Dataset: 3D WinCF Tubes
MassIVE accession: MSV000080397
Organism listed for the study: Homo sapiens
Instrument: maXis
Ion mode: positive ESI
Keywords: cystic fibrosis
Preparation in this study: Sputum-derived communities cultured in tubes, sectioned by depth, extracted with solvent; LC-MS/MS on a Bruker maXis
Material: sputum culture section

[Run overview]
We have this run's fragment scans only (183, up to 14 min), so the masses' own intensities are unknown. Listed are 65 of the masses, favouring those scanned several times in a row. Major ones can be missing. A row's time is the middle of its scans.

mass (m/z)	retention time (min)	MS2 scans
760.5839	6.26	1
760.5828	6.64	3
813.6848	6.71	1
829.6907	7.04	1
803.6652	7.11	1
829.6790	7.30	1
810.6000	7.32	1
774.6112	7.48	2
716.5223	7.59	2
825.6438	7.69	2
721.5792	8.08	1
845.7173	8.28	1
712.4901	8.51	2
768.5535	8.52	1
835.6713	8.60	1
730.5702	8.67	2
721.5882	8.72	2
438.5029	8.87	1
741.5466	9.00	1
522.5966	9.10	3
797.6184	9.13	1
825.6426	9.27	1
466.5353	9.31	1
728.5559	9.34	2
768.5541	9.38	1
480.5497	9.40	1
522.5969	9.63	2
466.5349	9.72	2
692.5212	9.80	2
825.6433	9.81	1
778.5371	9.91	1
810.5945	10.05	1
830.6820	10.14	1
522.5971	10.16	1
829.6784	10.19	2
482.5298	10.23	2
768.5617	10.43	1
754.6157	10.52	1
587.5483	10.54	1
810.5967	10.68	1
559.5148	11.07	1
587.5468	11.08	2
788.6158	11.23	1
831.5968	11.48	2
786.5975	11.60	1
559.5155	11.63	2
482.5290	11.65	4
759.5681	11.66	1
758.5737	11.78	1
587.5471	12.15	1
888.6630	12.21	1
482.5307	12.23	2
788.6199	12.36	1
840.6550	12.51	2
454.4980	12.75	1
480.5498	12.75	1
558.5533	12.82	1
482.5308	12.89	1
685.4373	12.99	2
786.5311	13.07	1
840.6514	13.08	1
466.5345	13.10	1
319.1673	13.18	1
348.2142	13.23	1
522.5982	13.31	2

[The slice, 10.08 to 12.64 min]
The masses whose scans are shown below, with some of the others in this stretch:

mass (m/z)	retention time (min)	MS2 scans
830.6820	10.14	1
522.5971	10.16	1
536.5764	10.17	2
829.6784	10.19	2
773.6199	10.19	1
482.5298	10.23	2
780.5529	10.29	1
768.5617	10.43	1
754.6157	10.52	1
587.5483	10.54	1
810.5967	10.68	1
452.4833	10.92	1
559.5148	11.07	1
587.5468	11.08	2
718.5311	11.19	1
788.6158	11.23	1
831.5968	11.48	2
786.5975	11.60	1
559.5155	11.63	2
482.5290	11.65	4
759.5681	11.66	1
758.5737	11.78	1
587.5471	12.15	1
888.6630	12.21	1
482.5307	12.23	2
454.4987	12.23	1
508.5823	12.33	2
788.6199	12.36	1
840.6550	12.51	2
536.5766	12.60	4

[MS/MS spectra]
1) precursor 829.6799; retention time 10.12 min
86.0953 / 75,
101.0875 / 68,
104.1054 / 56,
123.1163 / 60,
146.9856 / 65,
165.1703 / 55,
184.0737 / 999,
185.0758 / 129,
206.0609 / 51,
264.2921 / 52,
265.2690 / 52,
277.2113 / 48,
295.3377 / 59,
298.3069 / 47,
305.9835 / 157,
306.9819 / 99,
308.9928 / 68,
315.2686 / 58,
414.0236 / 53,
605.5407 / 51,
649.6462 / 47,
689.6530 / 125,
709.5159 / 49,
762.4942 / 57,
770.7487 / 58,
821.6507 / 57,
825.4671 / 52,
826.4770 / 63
Tentative composition C47H94N2O7P+.
Peaks:
- 86.0953 C5H12N+
- 104.1054 C5H14NO+
- 123.1163 C9H15+
- 206.0609 C14H8NO+
- 277.2113 C13H29N2O4+
- 298.3069 C19H40NO+
- 315.2686 C22H35O+

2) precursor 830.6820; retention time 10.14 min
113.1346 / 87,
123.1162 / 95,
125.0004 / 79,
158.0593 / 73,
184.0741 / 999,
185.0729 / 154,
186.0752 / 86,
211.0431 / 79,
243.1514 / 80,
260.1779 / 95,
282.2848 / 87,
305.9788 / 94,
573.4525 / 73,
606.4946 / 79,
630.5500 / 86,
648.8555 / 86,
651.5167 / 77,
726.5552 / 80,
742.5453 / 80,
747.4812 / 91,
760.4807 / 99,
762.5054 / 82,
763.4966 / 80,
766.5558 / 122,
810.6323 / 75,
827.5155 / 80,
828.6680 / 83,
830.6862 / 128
Tentative composition C47H94N2O7P+. What was isolated is the M+1 isotope of that ion.

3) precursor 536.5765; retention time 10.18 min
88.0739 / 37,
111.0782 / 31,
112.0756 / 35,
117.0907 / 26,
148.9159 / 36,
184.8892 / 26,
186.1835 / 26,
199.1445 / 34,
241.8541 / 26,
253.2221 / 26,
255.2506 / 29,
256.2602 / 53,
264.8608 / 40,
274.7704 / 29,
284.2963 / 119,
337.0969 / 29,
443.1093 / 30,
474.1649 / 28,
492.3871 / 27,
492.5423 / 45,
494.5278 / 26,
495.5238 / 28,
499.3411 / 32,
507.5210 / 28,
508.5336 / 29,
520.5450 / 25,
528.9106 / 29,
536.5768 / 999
Tentative composition C36H74NO+.

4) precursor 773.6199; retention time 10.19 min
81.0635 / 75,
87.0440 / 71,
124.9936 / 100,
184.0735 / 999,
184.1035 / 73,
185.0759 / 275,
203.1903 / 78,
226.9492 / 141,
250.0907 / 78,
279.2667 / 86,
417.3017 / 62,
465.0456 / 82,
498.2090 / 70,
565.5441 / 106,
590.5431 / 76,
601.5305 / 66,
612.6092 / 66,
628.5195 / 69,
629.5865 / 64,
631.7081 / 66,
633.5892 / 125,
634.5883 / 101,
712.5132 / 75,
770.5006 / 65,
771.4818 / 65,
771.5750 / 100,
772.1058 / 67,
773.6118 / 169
Tentative composition C43H86N2O7P+.
Peaks:
- 87.0440 C4H7O2+
- 279.2667 C19H35O+
- 601.5305 C36H74O4P+
- 612.6092 C42H78NO+
- 634.5883 C37H81NO4P+
- 773.6118 C43H86N2O7P+ precursor

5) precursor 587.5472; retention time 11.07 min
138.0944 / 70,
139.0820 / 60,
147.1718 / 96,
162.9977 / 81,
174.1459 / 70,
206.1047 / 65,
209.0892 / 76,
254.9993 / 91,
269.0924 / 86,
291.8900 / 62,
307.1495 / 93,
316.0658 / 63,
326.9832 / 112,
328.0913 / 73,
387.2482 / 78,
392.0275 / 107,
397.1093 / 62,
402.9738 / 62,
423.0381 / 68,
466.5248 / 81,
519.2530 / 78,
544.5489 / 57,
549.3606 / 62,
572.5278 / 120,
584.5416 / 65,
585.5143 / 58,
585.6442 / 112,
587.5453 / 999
Tentative composition C36H72N2NaO2+. Another ion of the same compound would help confirm this.

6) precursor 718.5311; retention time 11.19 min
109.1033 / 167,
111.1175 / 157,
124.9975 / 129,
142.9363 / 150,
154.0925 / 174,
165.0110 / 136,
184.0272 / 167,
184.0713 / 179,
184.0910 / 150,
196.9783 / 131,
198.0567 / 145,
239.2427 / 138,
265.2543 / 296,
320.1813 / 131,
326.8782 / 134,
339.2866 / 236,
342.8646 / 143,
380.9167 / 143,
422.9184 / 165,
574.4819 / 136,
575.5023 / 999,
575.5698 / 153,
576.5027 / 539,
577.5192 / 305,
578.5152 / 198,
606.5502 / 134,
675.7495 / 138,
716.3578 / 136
Composition C39H77NO8P+; not identified further. This scan alone may not settle the call.

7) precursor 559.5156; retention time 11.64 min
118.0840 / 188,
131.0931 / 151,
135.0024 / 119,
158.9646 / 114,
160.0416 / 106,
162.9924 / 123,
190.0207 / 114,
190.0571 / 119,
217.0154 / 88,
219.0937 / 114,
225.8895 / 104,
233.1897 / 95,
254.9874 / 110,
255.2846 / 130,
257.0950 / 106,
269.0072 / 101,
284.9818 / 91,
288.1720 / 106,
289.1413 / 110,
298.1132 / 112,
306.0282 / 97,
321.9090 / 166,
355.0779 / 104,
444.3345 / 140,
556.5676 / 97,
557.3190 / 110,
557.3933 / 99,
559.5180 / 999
Tentative composition C34H68N2NaO2+. Another ion of the same compound would help confirm this.

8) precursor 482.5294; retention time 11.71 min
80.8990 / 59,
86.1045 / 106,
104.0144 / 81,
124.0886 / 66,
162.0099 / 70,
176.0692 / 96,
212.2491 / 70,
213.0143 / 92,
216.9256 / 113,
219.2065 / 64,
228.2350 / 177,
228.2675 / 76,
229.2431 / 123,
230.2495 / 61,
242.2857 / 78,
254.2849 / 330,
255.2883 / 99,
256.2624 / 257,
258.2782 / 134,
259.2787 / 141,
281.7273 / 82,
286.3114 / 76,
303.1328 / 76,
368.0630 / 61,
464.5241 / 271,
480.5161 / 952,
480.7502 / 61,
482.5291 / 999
Tentative formulas, best first: C32H68NO+, score 0.37.

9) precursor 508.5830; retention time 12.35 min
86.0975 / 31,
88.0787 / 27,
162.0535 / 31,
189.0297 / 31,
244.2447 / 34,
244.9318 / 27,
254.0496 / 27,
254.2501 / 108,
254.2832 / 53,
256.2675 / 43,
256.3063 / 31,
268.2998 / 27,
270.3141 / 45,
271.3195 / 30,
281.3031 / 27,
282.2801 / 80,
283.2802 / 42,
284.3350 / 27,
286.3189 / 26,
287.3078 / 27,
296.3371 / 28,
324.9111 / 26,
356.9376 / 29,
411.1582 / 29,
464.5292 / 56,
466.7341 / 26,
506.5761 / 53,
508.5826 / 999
Tentative composition C35H74N+. This scan alone may not settle the call.

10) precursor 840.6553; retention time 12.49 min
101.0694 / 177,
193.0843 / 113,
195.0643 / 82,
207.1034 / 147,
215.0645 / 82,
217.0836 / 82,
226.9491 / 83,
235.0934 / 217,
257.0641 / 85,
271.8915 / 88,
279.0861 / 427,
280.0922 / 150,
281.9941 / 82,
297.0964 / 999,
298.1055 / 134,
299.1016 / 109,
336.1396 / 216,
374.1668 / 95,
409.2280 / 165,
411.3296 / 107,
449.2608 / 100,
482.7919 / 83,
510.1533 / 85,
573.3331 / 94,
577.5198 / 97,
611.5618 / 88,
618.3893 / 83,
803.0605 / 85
Likely formula C48H86O10 ([M+NH4]+, ion C48H90NO10+). This scan alone may not settle the call.
Peaks:
- 193.0843 C11H13O3+
- 195.0643 C10H11O4+
- 217.0836 C13H13O3+
- 257.0641 C11H13O7+
- 279.0861 C14H15O6+
- 297.0964 C14H17O7+
- 298.1055 C17H16NO4+
- 577.5198 C37H69O4+
- 611.5618 C38H75O5+

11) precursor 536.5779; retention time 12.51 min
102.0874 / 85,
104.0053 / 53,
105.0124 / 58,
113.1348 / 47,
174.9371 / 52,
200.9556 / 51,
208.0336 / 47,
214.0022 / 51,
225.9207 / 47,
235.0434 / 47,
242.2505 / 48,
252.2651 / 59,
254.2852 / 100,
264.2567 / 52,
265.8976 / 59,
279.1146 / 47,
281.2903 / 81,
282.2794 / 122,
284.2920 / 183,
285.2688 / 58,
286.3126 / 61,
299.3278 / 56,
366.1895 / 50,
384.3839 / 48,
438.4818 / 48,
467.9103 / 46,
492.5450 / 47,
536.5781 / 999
Tentative composition C36H74NO+. This scan alone may not settle the call.

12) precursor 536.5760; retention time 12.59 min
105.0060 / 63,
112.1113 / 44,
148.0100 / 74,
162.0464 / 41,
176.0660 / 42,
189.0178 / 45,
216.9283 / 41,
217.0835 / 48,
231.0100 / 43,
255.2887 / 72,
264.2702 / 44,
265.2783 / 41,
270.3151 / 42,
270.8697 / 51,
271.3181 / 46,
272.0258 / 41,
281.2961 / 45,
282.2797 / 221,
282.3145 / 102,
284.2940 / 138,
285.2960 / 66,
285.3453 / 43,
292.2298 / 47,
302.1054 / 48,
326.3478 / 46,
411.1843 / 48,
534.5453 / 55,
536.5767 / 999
Tentative composition C36H74NO+. This scan alone may not settle the call.

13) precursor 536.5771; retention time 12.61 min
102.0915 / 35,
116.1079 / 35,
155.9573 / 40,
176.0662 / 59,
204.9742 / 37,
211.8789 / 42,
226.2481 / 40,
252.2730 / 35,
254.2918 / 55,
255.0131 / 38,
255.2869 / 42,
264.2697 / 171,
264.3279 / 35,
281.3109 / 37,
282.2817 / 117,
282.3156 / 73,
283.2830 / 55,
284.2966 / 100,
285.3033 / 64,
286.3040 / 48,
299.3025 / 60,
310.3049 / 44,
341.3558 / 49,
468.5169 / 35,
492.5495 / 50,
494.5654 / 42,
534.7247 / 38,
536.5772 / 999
Tentative composition C36H74NO+. This scan alone may not settle the call.

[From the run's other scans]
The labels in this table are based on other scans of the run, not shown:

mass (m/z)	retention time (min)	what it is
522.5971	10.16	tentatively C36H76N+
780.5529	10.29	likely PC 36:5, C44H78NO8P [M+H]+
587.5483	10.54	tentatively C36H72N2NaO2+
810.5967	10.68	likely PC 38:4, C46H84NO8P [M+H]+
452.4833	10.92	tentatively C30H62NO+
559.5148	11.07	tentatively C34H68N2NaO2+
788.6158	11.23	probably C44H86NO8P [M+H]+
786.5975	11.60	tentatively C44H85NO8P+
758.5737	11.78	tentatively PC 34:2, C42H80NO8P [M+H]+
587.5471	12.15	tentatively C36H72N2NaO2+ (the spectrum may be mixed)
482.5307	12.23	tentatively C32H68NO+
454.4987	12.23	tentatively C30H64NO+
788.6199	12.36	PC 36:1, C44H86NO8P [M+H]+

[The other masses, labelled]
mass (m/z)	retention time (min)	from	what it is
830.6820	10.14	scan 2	perhaps an isotope peak of C47H94N2O7P+
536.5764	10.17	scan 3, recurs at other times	tentatively C36H74NO+ (perhaps background, or a peak's tail)
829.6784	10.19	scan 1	tentatively C47H94N2O7P+
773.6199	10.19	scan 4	tentatively C43H86N2O7P+
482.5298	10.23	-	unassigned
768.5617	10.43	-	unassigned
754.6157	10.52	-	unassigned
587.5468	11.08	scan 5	tentatively C36H72N2NaO2+
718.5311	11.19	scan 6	probably C39H77NO8P+
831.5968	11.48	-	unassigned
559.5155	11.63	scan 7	tentatively C34H68N2NaO2+
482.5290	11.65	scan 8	unassigned
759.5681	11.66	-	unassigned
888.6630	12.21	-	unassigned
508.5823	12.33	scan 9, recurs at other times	tentatively C35H74N+ (perhaps background, or a peak's tail)
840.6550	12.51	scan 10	probably C48H86O10 [M+NH4]+
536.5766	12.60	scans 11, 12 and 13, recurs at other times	tentatively C36H74NO+ (perhaps background, or a peak's tail)